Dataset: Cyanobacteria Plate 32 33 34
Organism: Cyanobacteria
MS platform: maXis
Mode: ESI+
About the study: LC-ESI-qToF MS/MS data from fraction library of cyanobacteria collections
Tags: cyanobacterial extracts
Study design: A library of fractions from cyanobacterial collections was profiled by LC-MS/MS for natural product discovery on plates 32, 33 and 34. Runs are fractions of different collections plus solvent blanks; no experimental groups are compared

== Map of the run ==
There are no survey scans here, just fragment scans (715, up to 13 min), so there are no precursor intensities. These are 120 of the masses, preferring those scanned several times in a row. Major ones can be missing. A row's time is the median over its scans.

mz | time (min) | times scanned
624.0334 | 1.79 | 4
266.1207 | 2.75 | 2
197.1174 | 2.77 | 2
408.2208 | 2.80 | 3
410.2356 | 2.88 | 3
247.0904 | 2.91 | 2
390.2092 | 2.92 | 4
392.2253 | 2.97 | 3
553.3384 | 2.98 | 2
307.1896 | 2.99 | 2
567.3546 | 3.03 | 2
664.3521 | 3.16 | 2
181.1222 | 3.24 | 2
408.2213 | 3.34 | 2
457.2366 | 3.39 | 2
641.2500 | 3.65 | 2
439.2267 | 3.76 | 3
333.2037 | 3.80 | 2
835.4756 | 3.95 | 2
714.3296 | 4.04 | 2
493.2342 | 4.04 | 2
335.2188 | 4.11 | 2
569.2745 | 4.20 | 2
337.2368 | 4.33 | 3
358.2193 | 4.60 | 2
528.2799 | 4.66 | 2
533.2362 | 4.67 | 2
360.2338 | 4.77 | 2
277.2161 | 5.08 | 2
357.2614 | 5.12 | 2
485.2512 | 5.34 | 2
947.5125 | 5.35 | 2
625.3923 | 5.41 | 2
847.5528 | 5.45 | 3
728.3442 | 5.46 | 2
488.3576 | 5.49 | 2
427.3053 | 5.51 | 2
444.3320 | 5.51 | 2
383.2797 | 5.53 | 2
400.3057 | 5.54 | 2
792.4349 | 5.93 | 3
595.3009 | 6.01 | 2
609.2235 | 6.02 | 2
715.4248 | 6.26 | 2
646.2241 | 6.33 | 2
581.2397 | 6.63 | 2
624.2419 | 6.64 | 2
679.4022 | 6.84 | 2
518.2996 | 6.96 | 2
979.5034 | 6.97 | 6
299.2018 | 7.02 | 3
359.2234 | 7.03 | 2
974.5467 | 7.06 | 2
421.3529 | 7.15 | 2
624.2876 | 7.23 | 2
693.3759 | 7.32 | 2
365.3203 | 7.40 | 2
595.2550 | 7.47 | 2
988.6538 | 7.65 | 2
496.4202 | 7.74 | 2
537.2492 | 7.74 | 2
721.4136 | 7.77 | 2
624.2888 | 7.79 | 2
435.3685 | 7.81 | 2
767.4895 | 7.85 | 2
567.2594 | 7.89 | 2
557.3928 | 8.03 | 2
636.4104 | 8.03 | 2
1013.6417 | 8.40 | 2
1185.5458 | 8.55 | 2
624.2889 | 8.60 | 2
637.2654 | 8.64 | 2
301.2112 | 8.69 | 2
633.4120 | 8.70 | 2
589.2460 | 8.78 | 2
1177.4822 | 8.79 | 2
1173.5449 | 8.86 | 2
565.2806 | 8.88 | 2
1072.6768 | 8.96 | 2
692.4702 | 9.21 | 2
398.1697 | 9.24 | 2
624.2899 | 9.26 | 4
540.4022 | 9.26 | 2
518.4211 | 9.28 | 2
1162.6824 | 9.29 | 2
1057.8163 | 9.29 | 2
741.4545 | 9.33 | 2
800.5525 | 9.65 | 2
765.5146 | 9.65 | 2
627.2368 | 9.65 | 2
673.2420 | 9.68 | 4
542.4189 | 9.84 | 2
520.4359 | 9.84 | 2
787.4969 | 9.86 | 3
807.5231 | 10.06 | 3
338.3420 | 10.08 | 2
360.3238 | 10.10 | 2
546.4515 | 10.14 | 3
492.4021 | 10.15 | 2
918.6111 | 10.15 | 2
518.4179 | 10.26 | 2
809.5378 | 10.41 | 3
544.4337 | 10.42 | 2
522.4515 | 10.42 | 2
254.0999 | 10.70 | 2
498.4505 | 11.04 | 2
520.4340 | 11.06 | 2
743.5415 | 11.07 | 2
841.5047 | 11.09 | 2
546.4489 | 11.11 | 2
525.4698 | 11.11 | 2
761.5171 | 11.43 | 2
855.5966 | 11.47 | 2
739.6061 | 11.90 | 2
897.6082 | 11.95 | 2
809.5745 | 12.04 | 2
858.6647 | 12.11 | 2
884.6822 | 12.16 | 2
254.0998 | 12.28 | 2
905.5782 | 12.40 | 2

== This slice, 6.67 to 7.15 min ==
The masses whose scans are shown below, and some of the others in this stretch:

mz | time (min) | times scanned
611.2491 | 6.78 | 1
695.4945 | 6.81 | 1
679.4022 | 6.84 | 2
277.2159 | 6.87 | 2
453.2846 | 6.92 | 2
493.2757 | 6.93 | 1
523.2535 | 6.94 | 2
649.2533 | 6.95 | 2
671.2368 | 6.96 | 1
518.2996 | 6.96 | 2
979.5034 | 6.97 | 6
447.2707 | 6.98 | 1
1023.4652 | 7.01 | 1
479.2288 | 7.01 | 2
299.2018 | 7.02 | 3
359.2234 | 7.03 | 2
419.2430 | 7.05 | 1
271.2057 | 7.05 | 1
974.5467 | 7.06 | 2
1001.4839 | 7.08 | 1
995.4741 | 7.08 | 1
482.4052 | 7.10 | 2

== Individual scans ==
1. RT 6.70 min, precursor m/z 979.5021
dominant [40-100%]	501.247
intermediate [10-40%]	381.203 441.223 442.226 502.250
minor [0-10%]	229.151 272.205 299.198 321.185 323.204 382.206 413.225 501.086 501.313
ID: Composition C52H76NaO16+; not identified further. Likely class: Prenol lipids.
Fragment ions:
323.204 C15H31O7+
321.185 C22H25O2+
299.198 C18H28NaO2+

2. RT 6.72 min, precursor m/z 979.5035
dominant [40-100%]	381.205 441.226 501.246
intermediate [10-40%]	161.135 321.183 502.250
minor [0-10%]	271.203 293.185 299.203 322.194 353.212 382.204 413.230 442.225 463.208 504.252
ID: Composition C52H76NaO16+; not identified further. Likely class: Prenol lipids.
Fragment ions:
353.212 C23H29O3+
271.203 C17H28NaO+

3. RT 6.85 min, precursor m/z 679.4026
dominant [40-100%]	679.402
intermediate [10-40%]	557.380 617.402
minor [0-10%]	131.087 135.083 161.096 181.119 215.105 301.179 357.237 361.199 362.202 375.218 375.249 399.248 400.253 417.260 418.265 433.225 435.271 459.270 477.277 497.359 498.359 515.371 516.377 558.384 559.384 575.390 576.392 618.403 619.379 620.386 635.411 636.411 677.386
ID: Ion C35H60NaO11+, likely [M+Na]+ of C35H60O11; structure open.
Fragment ions:
679.402 precursor
635.411 C34H60NaO9+ loss of CO2
619.379 C33H56NaO9+ loss of C2H4O2
617.402 C34H58NaO8+ loss of CH2O3
575.390 C32H56NaO7+
497.359 C30H50NaO4+
459.270 C25H40NaO6+
417.260 C23H38NaO5+
399.248 C23H36NaO4+
375.249 C21H36NaO4+
375.218 C22H31O5+
301.179 C19H25O3+
181.119 C9H18NaO2+
161.096 C11H13O+

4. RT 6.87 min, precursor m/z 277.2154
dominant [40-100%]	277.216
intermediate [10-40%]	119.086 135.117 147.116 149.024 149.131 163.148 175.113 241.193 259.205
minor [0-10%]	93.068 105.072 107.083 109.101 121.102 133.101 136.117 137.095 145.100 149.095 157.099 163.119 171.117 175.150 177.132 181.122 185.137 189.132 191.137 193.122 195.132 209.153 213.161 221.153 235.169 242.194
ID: Composition C18H29O2+; not identified further. This scan alone may not settle the call.

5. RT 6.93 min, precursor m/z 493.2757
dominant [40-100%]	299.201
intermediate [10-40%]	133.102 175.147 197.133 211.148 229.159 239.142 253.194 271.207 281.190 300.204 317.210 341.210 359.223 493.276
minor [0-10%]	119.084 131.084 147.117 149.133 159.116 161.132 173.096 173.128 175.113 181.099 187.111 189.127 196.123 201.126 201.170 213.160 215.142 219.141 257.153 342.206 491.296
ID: Ion formula probably C25H42NaO8+. This scan alone may not settle the call.

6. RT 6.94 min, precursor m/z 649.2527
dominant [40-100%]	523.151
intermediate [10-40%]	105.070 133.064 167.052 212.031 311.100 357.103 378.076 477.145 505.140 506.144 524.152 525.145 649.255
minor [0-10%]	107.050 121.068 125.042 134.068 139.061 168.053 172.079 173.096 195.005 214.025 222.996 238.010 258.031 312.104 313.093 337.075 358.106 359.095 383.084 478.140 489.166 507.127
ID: By mass alone: 107.050 C7H7O+, 105.070 C8H9+.

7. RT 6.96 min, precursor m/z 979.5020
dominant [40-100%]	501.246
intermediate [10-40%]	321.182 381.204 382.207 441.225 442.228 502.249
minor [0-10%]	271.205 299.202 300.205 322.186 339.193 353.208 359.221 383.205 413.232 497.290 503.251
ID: Composition C52H76NaO16+; not identified further. Likely class: Prenol lipids.
Fragment ions:
321.182 C20H26NaO2+
299.202 C20H27O2+

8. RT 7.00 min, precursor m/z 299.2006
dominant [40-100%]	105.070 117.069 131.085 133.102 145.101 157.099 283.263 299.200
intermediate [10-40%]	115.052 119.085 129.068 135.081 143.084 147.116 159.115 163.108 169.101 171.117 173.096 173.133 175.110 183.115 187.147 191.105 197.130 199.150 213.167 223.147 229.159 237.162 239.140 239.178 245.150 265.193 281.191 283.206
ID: Composition C20H27O2+; not identified further.

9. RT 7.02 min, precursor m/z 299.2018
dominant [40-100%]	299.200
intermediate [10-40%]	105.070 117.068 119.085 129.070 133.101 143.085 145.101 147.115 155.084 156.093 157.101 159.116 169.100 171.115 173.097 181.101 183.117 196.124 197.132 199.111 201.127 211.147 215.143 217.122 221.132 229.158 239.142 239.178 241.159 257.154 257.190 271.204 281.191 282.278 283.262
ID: Composition C20H27O2+; not identified further.
Fragment ions:
299.200 precursor
281.191 C20H25O+ loss of H2O
271.204 C19H27O+ loss of CO
257.190 C18H25O+ loss of C2H2O
257.154 C17H21O2+ loss of C3H6
241.159 C17H21O+ loss of C3H6O
239.178 C18H23+ loss of C2H4O2
239.142 C17H19O+ loss of C3H8O
229.158 C16H21O+ loss of C4H6O
221.132 C17H17+
217.122 C14H17O2+ loss of C6H10
215.143 C15H19O+ loss of C5H8O
211.147 C16H19+ loss of C4H8O2
201.127 C14H17O+ loss of C6H10O
199.111 C14H15O+
197.132 C15H17+
196.124 C15H16+•
183.117 C14H15+
181.101 C14H13+
173.097 C12H13O+
169.100 C13H13+
159.116 C12H15+
157.101 C12H13+
156.093 C12H12+•
155.084 C12H11+
145.101 C11H13+
143.085 C11H11+
133.101 C10H13+
129.070 C10H9+
119.085 C9H11+
105.070 C8H9+

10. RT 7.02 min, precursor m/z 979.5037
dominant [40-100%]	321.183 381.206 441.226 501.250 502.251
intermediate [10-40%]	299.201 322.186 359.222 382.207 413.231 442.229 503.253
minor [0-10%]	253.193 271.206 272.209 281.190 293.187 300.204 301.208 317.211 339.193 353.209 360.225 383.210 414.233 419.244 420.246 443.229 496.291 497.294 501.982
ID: Composition C52H76NaO16+; not identified further. Likely class: Prenol lipids.
Fragment ions:
501.250 C28H37O8+
497.294 C23H45O11+
419.244 C24H35O6+
359.222 C22H31O4+
299.201 C20H27O2+
271.206 C19H27O+

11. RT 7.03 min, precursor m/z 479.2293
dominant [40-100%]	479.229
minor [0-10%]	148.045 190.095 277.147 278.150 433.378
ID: Ion formula probably C26H31N4O5+.
Fragment ions:
479.229 precursor
278.150 C14H20N3O3+
277.147 C19H19NO+•

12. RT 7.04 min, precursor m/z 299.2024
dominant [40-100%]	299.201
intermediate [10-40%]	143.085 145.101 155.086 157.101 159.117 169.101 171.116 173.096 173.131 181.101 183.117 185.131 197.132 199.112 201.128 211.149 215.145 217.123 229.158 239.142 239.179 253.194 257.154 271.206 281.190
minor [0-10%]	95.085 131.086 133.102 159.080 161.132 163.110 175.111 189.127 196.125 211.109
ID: Composition C20H27O2+; not identified further.
Fragment ions:
299.201 precursor
281.190 C20H25O+ loss of H2O
271.206 C19H27O+ loss of CO
257.154 C17H21O2+ loss of C3H6
253.194 C19H25+ loss of CH2O2
239.179 C18H23+ loss of C2H4O2
239.142 C17H19O+ loss of C3H8O
229.158 C16H21O+ loss of C4H6O
217.123 C14H17O2+ loss of C6H10
211.149 C16H19+ loss of C4H8O2
201.128 C14H17O+ loss of C6H10O
199.112 C14H15O+
197.132 C15H17+
196.125 C15H16+•
189.127 C13H17O+
183.117 C14H15+
181.101 C14H13+
175.111 C12H15O+
173.131 C13H17+
173.096 C12H13O+
171.116 C13H15+
169.101 C13H13+
161.132 C12H17+
159.117 C12H15+
159.080 C11H11O+
157.101 C12H13+
155.086 C12H11+
145.101 C11H13+
143.085 C11H11+
133.102 C10H13+
131.086 C10H11+
95.085 C7H11+

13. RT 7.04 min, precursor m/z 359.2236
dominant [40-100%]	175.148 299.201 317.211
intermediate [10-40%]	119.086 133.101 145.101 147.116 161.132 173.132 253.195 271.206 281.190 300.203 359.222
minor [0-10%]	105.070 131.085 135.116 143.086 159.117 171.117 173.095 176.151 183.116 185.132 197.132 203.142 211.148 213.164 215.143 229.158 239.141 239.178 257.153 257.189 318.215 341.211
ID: Composition C22H31O4+; not identified further.
Fragment ions:
359.222 precursor
341.211 C22H29O3+ loss of H2O
317.211 C20H29O3+ loss of C2H2O
299.201 C20H27O2+ loss of C2H4O2
281.190 C20H25O+ loss of C2H6O3
271.206 C19H27O+ loss of C3H4O3
257.189 C18H25O+
257.153 C17H21O2+
253.195 C19H25+
239.178 C18H23+
239.141 C17H19O+
229.158 C16H21O+
215.143 C15H19O+
213.164 C16H21+
211.148 C16H19+
203.142 C14H19O+
197.132 C15H17+
185.132 C14H17+
183.116 C14H15+
175.148 C13H19+
173.132 C13H17+
173.095 C12H13O+
171.117 C13H15+
161.132 C12H17+
159.117 C12H15+
147.116 C11H15+
145.101 C11H13+
143.086 C11H11+
135.116 C10H15+
133.101 C10H13+
131.085 C10H11+
119.086 C9H11+
105.070 C8H9+

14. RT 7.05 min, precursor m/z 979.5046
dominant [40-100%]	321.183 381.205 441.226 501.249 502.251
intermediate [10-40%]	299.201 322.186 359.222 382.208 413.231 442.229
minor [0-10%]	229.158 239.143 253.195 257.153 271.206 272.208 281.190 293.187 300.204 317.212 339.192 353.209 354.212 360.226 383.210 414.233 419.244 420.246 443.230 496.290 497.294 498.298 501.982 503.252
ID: Composition C52H76NaO16+; not identified further. Likely class: Prenol lipids.
Fragment ions:
501.249 C28H37O8+
419.244 C24H35O6+
359.222 C22H31O4+
299.201 C20H27O2+
281.190 C20H25O+
271.206 C19H27O+

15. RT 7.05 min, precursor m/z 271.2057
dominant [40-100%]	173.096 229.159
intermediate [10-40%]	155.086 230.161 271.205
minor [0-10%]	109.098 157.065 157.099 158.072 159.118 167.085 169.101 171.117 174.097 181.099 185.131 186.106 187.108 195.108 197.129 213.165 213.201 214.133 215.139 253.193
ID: Ion C19H27O+, likely [M+H]+ of C19H26O; structure open.
Candidates for C19H26O [M+H]+, with the chance of each:
CC(C)c1ccc2c(c1)C(=O)C1C(C)(C)CCCC21C 15%
CC(C)c1ccc2c(c1)CC(=O)C1C(C)CCCC21C (in silico) 4%
other 81%
Fragment ions:
271.205 precursor
253.193 C19H25+ loss of H2O
229.159 C16H21O+ loss of C3H6
213.165 C16H21+ loss of C3H6O
173.096 C12H13O+ loss of C7H14
169.101 C13H13+
157.065 C11H9O+
155.086 C12H11+

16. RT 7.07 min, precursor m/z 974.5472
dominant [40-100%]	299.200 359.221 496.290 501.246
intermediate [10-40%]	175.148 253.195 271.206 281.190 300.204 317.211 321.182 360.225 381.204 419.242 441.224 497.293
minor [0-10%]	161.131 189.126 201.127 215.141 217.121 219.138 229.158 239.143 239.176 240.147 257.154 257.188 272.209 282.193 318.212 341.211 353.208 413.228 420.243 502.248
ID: Composition C52H80NO16+; not identified further. This ion alone may not settle the call.
Fragment ions:
501.246 C28H37O8+
496.290 C26H42NO8+
441.224 C33H29O+
419.242 C24H35O6+
413.228 C32H29+
381.204 C24H29O4+
359.221 C22H31O4+
341.211 C22H29O3+
317.211 C20H29O3+
299.200 C20H27O2+
281.190 C20H25O+
271.206 C19H27O+
257.154 C17H21O2+
253.195 C19H25+
239.143 C17H19O+
229.158 C16H21O+
217.121 C14H17O2+
189.126 C13H17O+
175.148 C13H19+

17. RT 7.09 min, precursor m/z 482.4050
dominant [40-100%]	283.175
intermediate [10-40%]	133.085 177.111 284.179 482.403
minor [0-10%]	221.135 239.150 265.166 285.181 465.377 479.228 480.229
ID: Ion C25H56NO7+, likely [M+NH4]+ of C25H52O7; structure open. Likely class: Organooxygen compounds. This scan alone may not settle the call.
Candidates for C25H52O7 [M+NH4]+, with the chance of each:
CCCCCCCCCCCCCOCCOCCOCCOCCOCCOCCO 18%
CCCCCCCCCCCC(C)OCCOCCOCCOCCOCCOCCO (in silico) 8%
other 74%
Fragment ions:
482.403 precursor
283.175 C12H27O7+

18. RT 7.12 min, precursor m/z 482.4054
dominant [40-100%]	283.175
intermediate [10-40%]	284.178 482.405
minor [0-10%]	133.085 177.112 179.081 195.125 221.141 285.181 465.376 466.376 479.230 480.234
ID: Ion C25H56NO7+, likely [M+NH4]+ of C25H52O7; structure open.
Candidates for C25H52O7 [M+NH4]+, with the chance of each:
CCCCCCCCCCCCCOCCOCCOCCOCCOCCOCCO 24%
CCCCCCCCCCCC(C)OCCOCCOCCOCCOCCOCCO (in silico) 8%
other 68%
Fragment ions:
482.405 precursor
465.376 C25H53O7+ loss of NH3
283.175 C12H27O7+

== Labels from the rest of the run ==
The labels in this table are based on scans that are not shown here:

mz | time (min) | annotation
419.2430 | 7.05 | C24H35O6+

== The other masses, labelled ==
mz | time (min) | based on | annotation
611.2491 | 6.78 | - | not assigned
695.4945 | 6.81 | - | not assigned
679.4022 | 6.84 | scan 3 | probably C35H60O11 [M+Na]+
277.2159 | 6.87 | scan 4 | probably C18H29O2+
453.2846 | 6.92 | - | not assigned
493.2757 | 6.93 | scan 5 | tentatively C25H42NaO8+
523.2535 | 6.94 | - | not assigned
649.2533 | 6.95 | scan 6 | not assigned
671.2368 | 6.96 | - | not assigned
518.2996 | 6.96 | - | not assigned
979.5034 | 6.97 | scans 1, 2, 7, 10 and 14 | C52H76NaO16+
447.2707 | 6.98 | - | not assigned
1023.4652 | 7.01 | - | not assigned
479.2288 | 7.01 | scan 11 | tentatively C26H31N4O5+
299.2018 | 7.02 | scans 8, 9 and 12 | probably C20H27O2+
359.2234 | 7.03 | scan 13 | C22H31O4+
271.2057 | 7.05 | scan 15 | probably C19H26O [M+H]+
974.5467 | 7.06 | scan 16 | probably C52H80NO16+
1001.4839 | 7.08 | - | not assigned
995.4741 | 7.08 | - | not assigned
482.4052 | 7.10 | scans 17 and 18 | probably C25H52O7 [M+NH4]+